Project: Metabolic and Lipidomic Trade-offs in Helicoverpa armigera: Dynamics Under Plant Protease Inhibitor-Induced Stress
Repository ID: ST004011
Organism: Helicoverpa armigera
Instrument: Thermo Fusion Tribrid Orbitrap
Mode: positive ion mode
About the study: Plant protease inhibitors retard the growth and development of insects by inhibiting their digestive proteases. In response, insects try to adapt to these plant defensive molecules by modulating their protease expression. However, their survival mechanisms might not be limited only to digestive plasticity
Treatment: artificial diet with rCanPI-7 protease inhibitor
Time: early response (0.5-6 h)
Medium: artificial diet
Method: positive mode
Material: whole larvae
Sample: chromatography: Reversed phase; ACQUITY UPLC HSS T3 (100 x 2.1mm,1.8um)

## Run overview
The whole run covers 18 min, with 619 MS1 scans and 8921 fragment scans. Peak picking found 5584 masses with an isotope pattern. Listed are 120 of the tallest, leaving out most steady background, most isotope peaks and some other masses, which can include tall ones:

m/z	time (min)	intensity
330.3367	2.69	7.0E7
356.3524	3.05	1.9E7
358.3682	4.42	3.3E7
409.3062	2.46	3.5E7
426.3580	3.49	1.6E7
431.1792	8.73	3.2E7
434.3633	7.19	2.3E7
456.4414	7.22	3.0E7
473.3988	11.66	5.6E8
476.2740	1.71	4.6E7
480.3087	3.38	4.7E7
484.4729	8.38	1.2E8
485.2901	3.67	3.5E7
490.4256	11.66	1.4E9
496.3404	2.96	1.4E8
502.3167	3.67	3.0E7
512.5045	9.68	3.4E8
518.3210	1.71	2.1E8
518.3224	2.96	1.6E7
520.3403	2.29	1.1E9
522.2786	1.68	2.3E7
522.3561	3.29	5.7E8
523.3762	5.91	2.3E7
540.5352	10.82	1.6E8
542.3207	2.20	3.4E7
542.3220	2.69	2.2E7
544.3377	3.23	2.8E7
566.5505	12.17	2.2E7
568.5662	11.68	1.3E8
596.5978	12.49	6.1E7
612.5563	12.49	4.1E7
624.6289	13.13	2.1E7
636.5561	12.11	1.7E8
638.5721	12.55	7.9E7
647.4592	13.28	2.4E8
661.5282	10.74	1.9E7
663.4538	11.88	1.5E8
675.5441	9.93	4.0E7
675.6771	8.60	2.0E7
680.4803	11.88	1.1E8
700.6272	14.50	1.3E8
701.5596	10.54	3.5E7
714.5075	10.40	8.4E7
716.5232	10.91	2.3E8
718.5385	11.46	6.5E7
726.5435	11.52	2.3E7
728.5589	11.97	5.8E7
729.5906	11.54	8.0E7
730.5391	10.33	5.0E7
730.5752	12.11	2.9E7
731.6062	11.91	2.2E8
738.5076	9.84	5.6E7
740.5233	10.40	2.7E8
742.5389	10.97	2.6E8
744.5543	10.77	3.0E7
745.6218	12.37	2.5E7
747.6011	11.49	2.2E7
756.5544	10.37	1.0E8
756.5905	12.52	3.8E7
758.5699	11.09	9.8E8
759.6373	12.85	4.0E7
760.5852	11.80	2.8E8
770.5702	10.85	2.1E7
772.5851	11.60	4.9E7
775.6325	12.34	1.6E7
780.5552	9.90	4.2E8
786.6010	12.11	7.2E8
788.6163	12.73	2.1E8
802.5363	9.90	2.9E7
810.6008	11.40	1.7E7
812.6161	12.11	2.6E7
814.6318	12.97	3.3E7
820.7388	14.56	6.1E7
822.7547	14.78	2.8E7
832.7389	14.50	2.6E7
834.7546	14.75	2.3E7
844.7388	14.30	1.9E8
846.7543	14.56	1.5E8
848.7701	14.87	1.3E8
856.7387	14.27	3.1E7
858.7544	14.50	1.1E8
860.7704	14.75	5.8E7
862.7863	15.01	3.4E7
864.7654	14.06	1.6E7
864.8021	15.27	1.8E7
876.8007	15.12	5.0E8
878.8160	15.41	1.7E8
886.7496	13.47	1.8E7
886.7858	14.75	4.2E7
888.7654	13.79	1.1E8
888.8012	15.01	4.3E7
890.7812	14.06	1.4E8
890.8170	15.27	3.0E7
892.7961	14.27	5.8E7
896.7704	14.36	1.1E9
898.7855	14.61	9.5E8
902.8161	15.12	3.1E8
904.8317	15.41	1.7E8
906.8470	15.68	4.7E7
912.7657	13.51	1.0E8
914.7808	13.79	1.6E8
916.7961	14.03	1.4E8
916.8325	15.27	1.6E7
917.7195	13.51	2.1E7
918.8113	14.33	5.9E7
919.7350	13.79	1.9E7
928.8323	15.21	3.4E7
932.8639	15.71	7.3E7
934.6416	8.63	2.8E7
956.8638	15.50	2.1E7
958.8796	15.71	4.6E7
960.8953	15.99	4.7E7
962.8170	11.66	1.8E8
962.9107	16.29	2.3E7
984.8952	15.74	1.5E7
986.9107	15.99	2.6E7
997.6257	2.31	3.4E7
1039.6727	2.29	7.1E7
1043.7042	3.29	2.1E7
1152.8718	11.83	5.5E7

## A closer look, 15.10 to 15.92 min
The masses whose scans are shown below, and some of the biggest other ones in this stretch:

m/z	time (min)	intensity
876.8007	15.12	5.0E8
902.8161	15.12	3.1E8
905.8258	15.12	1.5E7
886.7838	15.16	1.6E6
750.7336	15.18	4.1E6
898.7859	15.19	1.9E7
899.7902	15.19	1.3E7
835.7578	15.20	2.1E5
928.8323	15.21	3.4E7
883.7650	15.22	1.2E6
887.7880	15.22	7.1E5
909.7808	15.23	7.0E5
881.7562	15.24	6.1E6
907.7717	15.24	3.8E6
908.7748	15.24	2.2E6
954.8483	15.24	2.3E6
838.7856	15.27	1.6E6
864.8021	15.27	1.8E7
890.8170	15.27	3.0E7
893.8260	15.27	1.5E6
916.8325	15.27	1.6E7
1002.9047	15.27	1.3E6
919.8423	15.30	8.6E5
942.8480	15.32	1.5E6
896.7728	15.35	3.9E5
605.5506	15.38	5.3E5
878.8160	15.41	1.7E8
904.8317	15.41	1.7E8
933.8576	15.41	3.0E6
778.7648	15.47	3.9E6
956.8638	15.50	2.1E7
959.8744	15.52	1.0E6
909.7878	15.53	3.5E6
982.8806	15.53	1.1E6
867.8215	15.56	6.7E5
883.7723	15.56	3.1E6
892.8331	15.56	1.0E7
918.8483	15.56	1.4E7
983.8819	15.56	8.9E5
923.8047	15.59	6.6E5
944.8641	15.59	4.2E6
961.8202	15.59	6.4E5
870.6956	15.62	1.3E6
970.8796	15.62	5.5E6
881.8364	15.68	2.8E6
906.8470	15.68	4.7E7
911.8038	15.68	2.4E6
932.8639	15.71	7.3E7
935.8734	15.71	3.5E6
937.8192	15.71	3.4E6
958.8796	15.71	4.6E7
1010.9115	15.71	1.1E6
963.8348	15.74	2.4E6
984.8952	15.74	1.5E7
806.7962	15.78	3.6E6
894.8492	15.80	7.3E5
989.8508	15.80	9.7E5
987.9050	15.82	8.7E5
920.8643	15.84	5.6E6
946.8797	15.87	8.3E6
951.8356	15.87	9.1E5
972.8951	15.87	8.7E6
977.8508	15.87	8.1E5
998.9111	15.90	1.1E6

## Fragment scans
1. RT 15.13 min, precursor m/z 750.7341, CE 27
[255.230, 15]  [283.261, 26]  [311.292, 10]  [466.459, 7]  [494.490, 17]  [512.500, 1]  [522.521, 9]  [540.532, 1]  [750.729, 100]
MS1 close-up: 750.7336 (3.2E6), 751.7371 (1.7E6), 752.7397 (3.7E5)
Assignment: Tentative composition C48H96NO4+. Confidence 0.53.
Peak assignments: 255.230 C16H31O2+; 283.261 C18H35O2+; 311.292 C20H39O2+; 466.459 C30H60NO2+; 494.490 C32H64NO2+; 522.521 C34H68NO2+; 750.729 C48H96NO4+ precursor

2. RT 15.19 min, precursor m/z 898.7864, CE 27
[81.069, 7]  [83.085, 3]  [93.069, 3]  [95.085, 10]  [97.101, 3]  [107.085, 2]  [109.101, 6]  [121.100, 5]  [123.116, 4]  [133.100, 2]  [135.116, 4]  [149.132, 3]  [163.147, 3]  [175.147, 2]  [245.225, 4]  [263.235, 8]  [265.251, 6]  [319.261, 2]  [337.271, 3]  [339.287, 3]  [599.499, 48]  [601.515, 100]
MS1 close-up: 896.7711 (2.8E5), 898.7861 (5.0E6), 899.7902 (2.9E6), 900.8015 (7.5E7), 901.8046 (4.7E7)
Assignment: Tentative composition C57H104NO6+.
Peak assignments: 81.069 C6H9+; 95.085 C7H11+; 109.101 C8H13+; 121.100 C9H13+; 123.116 C9H15+; 135.116 C10H15+; 263.235 C18H31O+; 265.251 C18H33O+; 599.499 C39H67O4+; 601.515 C39H69O4+

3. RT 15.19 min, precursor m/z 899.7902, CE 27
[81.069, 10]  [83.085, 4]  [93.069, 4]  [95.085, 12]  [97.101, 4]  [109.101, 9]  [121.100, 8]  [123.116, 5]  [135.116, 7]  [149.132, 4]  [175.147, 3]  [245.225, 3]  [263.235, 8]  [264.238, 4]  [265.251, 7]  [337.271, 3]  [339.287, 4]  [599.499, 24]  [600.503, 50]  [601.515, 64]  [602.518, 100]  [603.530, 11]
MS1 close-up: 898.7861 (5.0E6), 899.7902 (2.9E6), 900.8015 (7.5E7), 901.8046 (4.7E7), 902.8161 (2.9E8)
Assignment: Composition C57H104NO6+; not identified further. What was isolated is the M+1 isotope of that ion.

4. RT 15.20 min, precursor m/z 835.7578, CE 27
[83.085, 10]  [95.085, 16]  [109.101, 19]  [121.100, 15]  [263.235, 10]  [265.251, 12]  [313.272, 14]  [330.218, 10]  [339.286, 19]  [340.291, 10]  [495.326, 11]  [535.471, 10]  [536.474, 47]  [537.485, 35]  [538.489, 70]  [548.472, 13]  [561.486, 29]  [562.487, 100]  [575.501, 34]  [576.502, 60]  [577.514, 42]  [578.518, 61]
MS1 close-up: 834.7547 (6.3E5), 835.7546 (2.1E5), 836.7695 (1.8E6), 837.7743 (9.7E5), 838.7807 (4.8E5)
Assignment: Tentative composition C52H100NO6+. What was isolated is the M+1 isotope of that ion.

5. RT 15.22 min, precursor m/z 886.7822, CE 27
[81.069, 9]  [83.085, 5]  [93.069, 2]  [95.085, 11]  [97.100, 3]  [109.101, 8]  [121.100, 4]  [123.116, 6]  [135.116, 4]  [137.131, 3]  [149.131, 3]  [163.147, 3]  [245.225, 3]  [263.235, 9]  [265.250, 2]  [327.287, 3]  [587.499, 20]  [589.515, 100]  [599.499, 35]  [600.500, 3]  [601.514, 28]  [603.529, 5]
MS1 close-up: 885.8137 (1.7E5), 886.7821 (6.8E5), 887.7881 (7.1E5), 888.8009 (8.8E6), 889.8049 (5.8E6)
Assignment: Tentative composition C56H104NO6+.
Peak assignments: 81.069 C6H9+; 83.085 C6H11+; 95.085 C7H11+; 109.101 C8H13+; 123.116 C9H15+; 263.235 C18H31O+; 587.499 C38H67O4+; 589.515 C38H69O4+; 599.499 C39H67O4+

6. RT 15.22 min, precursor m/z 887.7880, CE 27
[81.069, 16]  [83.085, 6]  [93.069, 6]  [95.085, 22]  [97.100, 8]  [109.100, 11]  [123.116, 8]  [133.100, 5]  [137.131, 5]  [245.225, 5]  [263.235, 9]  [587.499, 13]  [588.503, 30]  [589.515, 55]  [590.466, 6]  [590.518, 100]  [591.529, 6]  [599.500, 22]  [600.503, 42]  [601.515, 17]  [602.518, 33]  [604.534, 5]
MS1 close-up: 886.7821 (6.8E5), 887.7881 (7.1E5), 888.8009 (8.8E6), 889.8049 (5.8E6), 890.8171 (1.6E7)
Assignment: Composition C56H104NO6+; not identified further. What was isolated is the M+1 isotope of that ion.

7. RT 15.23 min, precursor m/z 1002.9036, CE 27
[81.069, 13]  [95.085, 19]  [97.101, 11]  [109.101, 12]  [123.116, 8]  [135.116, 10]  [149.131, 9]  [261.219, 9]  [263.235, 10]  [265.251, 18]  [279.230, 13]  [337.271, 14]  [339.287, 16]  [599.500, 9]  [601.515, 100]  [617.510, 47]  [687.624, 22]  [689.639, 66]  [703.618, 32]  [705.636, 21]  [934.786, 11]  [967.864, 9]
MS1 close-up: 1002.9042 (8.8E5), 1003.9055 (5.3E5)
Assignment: Precursor ion composition C63H120NO7+; no structure assigned.
Peak assignments: 81.069 C6H9+; 95.085 C7H11+; 97.101 C7H13+; 109.101 C8H13+; 123.116 C9H15+; 135.116 C10H15+; 149.131 C11H17+; 261.219 C18H29O+; 263.235 C18H31O+; 265.251 C18H33O+; 279.230 C18H31O2+; 337.271 C21H37O3+; 339.287 C21H39O3+; 601.515 C39H69O4+; 617.510 C39H69O5+; 687.624 C45H83O4+; 689.639 C45H85O4+; 703.618 C45H83O5+; 705.636 C45H85O5+; 967.864 C63H115O6+ (H2O + NH3 lost)

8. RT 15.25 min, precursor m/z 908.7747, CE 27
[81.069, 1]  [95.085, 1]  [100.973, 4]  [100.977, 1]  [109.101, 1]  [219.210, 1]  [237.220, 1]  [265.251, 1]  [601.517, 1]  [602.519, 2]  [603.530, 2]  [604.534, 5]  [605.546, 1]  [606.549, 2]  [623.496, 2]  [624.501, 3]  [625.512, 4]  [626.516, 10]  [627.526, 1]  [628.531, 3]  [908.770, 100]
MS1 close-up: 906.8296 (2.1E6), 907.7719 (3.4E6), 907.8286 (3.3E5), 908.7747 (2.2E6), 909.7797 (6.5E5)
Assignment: Composition C57H104NaO6+; not identified further. What was isolated is the M+1 isotope of that ion.

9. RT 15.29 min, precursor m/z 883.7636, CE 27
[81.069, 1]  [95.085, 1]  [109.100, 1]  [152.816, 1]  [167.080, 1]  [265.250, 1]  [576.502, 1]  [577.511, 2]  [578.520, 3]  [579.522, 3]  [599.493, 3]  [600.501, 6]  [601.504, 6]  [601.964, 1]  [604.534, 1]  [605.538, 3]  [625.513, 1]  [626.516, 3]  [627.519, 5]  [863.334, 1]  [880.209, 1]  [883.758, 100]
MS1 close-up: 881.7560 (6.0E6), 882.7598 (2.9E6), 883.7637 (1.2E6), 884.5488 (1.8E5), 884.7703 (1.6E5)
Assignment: Composition C55H102NaO6+; not identified further. What was isolated is the M+2 isotope of that ion.

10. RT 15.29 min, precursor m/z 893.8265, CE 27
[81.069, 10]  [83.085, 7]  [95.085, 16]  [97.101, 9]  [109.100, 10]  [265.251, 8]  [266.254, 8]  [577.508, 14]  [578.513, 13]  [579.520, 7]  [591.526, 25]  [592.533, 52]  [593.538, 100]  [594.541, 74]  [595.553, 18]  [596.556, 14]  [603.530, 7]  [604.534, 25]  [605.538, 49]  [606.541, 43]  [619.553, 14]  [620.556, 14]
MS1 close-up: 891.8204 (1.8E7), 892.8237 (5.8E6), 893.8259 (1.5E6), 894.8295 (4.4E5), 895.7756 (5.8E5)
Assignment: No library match. Formula: undetermined. Small ions: 109.100 C8H13+, 97.101 C7H13+, 95.085 C7H11+, 83.085 C6H11+, 81.069 C6H9+.

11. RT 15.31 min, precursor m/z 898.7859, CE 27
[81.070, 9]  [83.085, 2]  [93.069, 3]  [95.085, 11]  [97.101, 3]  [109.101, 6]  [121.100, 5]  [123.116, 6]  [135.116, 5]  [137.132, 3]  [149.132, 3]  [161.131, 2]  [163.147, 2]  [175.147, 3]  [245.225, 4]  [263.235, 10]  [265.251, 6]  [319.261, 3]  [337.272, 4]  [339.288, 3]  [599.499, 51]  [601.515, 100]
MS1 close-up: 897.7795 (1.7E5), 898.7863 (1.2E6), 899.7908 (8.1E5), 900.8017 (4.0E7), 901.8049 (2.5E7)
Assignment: Tentative composition C57H104NO6+.
Peak assignments: 81.070 C6H9+; 95.085 C7H11+; 109.101 C8H13+; 121.100 C9H13+; 123.116 C9H15+; 135.116 C10H15+; 263.235 C18H31O+; 265.251 C18H33O+; 337.272 C21H37O3+; 599.499 C39H67O4+; 601.515 C39H69O4+

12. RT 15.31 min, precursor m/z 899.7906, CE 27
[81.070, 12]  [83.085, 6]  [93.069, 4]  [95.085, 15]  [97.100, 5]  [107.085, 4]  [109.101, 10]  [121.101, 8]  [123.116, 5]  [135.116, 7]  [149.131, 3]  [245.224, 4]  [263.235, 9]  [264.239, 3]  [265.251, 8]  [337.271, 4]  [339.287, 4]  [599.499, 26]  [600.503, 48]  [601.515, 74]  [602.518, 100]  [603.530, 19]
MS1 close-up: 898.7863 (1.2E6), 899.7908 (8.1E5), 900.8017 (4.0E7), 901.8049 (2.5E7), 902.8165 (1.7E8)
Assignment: Composition C57H104NO6+; not identified further. What was isolated is the M+1 isotope of that ion.

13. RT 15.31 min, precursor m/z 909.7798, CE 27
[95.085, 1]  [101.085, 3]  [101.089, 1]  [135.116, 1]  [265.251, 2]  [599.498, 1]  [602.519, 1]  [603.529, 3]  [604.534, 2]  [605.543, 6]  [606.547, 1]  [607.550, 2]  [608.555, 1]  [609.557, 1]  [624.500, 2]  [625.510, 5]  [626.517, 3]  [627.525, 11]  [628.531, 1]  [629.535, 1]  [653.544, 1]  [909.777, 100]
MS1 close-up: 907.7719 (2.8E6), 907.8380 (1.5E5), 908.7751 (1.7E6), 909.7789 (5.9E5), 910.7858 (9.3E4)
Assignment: Tentative composition C57H104NaO6+. What was isolated is the M+2 isotope of that ion.

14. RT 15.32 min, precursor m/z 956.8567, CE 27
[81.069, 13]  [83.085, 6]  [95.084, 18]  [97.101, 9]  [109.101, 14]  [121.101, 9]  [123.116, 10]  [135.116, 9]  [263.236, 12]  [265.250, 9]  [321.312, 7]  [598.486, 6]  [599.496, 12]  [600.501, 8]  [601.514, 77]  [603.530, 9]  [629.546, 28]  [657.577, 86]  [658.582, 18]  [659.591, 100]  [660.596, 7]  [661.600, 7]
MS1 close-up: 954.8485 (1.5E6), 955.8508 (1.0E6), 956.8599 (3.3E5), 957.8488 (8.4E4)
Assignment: Tentative composition C61H112NO6+. What was isolated is the M+2 isotope of that ion. Confidence 0.83.

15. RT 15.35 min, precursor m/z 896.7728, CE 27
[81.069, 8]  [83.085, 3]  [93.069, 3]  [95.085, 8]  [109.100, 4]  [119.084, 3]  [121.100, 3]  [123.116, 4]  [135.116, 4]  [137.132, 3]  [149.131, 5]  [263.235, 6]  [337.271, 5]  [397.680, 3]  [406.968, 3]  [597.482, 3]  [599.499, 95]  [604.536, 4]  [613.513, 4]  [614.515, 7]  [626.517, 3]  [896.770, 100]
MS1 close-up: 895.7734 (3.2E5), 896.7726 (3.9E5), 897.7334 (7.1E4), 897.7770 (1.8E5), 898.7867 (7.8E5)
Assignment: Tentative composition C57H102NO6+.
Peak assignments: 81.069 C6H9+; 95.085 C7H11+; 123.116 C9H15+; 135.116 C10H15+; 149.131 C11H17+; 263.235 C18H31O+; 599.499 C39H67O4+; 896.770 C57H102NO6+ precursor

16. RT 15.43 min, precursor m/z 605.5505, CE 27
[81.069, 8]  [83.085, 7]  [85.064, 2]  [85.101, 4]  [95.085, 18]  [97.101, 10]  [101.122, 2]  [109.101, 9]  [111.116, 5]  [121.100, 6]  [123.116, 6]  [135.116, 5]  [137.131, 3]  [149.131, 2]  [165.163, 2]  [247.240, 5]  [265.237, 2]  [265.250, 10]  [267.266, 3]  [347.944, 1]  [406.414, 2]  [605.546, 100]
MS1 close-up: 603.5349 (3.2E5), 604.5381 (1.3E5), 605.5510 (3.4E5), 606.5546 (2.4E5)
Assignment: Composition C39H73O4+; not identified further. Confidence 1.00.
Peak assignments: 81.069 C6H9+; 83.085 C6H11+; 85.064 C5H9O+; 85.101 C6H13+; 95.085 C7H11+; 97.101 C7H13+; 109.101 C8H13+; 111.116 C8H15+; 121.100 C9H13+; 123.116 C9H15+; 135.116 C10H15+; 137.131 C10H17+; 149.131 C11H17+; 165.163 C12H21+; 247.240 C18H31+; 265.250 C18H33O+; 267.266 C18H35O+; 605.546 C39H73O4+ precursor

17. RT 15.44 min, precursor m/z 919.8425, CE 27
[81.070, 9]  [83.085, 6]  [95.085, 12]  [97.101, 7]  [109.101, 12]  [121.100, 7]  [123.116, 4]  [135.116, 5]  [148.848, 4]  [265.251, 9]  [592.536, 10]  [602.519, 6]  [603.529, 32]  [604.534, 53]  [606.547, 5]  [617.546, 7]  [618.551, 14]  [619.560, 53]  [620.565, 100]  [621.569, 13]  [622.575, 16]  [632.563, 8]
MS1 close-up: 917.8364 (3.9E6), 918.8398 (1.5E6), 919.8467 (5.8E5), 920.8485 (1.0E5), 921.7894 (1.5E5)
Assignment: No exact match. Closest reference: TG 53:2 ([M+NH4]+ 890.8171), shifted by +29.0265 (+CH3N). Formula C57H107NO6, [M+NH4]+. The link is tentative.
Peak assignments: 95.085 C7H11+; 97.101 C7H13+; 109.101 C8H13+; 121.100 C9H13+; 123.116 C9H15+; 135.116 C10H15+; 265.251 C18H33O+; 617.546 C40H73O4+

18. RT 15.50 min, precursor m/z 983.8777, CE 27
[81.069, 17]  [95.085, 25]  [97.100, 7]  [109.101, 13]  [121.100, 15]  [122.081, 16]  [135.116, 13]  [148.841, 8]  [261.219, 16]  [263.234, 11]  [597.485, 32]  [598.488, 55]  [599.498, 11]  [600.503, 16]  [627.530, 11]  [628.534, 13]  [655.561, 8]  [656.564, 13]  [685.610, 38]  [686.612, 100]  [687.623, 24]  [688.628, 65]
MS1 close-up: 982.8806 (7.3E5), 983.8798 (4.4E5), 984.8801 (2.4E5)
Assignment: Tentative composition C62H115N2O6+. This ion alone may not settle the call. Confidence 0.54.
Peak assignments: 81.069 C6H9+; 95.085 C7H11+; 97.100 C7H13+; 109.101 C8H13+; 121.100 C9H13+; 122.081 C4H12NO3+; 135.116 C10H15+; 261.219 C18H29O+; 597.485 C39H65O4+; 599.498 C34H67N2O6+; 627.530 C41H71O4+; 655.561 C43H75O4+; 685.610 C45H81O4+

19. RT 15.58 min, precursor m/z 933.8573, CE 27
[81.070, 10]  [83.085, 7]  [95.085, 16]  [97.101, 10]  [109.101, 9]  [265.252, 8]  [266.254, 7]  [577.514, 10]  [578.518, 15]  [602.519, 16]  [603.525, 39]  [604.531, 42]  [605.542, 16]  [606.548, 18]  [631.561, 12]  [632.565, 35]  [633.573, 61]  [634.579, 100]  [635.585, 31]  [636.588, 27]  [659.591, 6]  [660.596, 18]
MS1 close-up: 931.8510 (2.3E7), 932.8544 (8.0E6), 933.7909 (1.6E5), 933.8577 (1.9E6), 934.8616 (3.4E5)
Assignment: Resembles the [M+NH4]+ spectrum of TG 54:2 (m/z 904.8328); the precursor differs by +CH3N. That gives C58H109NO6 ([M+NH4]+). Treat the relationship as a lead only.
Peak assignments: 95.085 C7H11+; 97.101 C7H13+; 109.101 C8H13+; 265.252 C18H33O+; 577.514 C37H69O4+; 631.561 C41H75O4+

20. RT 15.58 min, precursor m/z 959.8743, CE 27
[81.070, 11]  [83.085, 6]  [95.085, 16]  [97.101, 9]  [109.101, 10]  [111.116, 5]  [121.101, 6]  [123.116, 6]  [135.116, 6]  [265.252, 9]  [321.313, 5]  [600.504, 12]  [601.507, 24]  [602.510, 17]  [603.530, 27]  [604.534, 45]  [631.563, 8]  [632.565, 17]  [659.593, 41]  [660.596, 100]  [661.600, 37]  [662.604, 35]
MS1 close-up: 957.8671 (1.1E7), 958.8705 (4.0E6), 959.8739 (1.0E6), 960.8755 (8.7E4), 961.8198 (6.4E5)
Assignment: Composition C60H115N2O6+; not identified further. This ion alone may not settle the call. Confidence 0.91.
Peak assignments: 81.070 C6H9+; 83.085 C6H11+; 95.085 C7H11+; 97.101 C7H13+; 109.101 C8H13+; 111.116 C8H15+; 121.101 C9H13+; 123.116 C9H15+; 135.116 C10H15+; 265.252 C18H33O+; 321.313 C22H41O+; 602.510 C38H68NO4+; 603.530 C39H71O4+; 631.563 C41H75O4+; 659.593 C43H79O4+; 662.604 C42H80NO4+

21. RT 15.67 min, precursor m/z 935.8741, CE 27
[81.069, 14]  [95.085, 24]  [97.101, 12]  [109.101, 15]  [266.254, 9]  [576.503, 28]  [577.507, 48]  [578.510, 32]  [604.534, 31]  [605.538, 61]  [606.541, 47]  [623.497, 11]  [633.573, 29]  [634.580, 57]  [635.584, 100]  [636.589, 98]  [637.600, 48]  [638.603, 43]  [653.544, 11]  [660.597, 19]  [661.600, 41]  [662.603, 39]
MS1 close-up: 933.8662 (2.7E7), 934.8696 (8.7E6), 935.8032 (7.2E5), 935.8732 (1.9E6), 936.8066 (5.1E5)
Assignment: Composition C58H115N2O6+; not identified further. This ion alone may not settle the call. Confidence 0.98.
Peak assignments: 81.069 C6H9+; 95.085 C7H11+; 97.101 C7H13+; 109.101 C8H13+; 578.510 C36H68NO4+; 606.541 C38H72NO4+; 633.573 C36H77N2O6+; 636.589 C40H78NO4+; 638.603 C40H80NO4+; 653.544 C38H73N2O6+; 662.603 C42H80NO4+

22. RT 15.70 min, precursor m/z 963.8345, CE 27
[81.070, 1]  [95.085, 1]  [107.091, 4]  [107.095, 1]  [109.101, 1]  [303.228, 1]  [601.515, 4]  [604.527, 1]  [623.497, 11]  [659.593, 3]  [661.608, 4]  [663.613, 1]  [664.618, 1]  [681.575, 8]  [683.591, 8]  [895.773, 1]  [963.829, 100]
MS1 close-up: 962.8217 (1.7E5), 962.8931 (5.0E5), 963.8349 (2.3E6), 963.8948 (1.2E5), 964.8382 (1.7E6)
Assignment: Ion C61H112NaO6+, likely [M+Na]+ of C61H112O6; structure open. Confidence 0.98.
Peak assignments: 81.070 C6H9+; 95.085 C7H11+; 109.101 C8H13+; 303.228 C18H32NaO2+; 623.497 C39H68NaO4+; 681.575 C43H78NaO4+; 683.591 C43H80NaO4+; 963.829 C61H112NaO6+ precursor

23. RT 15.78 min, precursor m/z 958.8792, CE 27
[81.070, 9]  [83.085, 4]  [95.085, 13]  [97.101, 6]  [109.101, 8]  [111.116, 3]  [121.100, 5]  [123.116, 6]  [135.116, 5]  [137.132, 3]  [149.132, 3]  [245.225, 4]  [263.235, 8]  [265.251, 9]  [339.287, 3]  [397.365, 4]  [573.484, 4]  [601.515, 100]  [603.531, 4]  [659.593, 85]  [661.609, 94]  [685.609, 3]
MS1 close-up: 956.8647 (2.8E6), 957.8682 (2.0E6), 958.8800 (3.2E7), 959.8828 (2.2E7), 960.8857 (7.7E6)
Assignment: Comes out with scan 22, and together they fit one molecule, C61H112O6, as [M+Na]+ there and [M+NH4]+ here. triacylglycerol; TG 58:3; C61H112O6; [M+NH4]+.
Peak assignments: 81.070 C6H9+; 83.085 C6H11+; 95.085 C7H11+; 97.101 C7H13+; 109.101 C8H13+; 121.100 C9H13+; 123.116 C9H15+; 135.116 C10H15+; 263.235 C18H31O+; 265.251 C18H33O+; 397.365 C25H49O3+; 573.484 C37H65O4+; 601.515 C39H69O4+; 603.531 C39H71O4+; 659.593 C43H79O4+; 661.609 C43H81O4+

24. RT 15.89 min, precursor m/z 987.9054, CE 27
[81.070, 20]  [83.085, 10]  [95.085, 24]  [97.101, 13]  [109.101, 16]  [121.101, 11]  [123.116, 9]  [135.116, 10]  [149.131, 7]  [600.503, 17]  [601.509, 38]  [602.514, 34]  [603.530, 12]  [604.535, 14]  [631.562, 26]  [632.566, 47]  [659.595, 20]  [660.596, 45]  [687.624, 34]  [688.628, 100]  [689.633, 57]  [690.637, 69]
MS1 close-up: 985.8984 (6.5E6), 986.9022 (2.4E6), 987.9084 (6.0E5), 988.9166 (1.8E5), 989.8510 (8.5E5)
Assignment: Composition C62H119N2O6+; not identified further. This ion alone may not settle the call. Confidence 0.97.
Peak assignments: 81.070 C6H9+; 83.085 C6H11+; 95.085 C7H11+; 97.101 C7H13+; 109.101 C8H13+; 121.101 C9H13+; 123.116 C9H15+; 135.116 C10H15+; 149.131 C11H17+; 603.530 C39H71O4+; 631.562 C41H75O4+; 659.595 C43H79O4+; 687.624 C45H83O4+; 690.637 C44H84NO4+

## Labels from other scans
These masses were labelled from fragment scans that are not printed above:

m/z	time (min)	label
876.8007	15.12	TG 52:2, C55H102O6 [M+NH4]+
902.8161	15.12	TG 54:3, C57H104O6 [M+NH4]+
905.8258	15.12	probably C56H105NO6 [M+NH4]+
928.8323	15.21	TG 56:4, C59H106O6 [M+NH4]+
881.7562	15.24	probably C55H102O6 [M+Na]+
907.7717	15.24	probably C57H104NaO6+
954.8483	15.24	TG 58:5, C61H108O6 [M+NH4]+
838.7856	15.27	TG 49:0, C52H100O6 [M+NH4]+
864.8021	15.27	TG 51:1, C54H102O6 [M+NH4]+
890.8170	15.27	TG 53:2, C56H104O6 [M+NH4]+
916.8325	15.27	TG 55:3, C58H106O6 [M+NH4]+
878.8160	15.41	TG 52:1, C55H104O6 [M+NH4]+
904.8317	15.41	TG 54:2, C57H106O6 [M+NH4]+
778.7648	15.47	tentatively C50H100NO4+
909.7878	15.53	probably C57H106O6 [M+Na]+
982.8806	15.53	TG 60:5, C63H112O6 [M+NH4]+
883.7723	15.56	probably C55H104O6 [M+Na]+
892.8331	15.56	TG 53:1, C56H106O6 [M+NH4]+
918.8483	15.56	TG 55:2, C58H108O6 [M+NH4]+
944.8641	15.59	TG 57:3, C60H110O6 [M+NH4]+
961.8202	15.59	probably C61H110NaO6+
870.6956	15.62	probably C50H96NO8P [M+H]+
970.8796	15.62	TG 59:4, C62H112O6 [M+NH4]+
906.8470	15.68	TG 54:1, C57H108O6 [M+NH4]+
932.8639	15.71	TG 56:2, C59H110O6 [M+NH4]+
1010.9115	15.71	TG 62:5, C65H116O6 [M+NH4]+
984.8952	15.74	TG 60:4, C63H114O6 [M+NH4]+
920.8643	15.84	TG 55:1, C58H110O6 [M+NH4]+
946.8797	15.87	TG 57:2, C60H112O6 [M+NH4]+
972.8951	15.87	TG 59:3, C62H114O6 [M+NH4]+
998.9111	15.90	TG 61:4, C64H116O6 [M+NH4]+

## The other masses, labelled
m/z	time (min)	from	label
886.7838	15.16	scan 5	tentatively C56H104NO6+
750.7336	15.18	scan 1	tentatively C48H96NO4+
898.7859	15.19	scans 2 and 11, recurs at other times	tentatively C57H104NO6+ (perhaps background, or a peak's tail)
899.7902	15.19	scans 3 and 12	perhaps an isotope peak of C57H104NO6+
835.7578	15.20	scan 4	perhaps an isotope peak of C52H100NO6+
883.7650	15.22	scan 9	perhaps an isotope peak of C55H102NaO6+
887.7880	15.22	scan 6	perhaps an isotope peak of C56H104NO6+
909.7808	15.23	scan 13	perhaps an isotope peak of C57H104NaO6+
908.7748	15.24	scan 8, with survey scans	probably an isotope peak of 907.7717
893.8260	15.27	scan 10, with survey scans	probably an isotope peak of 890.8170
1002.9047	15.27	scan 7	C63H120NO7+
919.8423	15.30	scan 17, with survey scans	probably an isotope peak of 916.8325, and not the ion that its scan alone suggests
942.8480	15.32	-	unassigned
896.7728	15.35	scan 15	tentatively C57H102NO6+
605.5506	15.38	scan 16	C39H73O4+
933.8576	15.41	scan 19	probably C58H109NO6 [M+NH4]+
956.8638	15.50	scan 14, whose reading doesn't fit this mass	unassigned
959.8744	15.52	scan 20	probably C60H115N2O6+
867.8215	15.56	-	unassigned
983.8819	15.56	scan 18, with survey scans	probably an isotope peak of 982.8806, and not the ion that its scan alone suggests
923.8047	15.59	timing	probably [M+Na]+ of the molecule that gives 918.8483 (TG 55:2)
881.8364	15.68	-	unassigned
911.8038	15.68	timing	probably [M+Na]+ of the molecule that gives 906.8470 (TG 54:1)
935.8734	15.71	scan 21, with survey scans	probably an isotope peak of 932.8639, and not the ion that its scan alone suggests
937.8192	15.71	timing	probably [M+Na]+ of the molecule that gives 932.8639 (TG 56:2)
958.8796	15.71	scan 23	TG 58:3, C61H112O6 [M+NH4]+
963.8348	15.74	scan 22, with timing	probably [M+Na]+ of the molecule that gives 958.8796 (TG 58:3)
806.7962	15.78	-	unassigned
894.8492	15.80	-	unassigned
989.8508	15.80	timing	probably [M+Na]+ of the molecule that gives 984.8952 (TG 60:4)
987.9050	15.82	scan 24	probably C62H119N2O6+
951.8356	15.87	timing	probably [M+Na]+ of the molecule that gives 946.8797 (TG 57:2)
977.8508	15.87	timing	probably [M+Na]+ of the molecule that gives 972.8951 (TG 59:3)

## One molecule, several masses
- At 15.56 min, 2 masses probably come from one molecule, TG 55:2 (C58H108O6): 918.8483 [M+NH4]+ and 923.8047 [M+Na]+.
- At 15.68 min, 2 masses probably come from one molecule, TG 54:1 (C57H108O6): 906.8470 [M+NH4]+ and 911.8038 [M+Na]+.
- At 15.71 min, 2 masses probably come from one molecule, TG 58:3 (C61H112O6): 958.8796 [M+NH4]+ and 963.8348 [M+Na]+.
- At 15.71 min, 2 masses probably come from one molecule, TG 56:2 (C59H110O6): 932.8639 [M+NH4]+ and 937.8192 [M+Na]+.
- At 15.74 min, 2 masses probably come from one molecule, TG 60:4 (C63H114O6): 984.8952 [M+NH4]+ and 989.8508 [M+Na]+.
- At 15.87 min, 2 masses probably come from one molecule, TG 59:3 (C62H114O6): 972.8951 [M+NH4]+ and 977.8508 [M+Na]+.
- At 15.87 min, 2 masses probably come from one molecule, TG 57:2 (C60H112O6): 946.8797 [M+NH4]+ and 951.8356 [M+Na]+.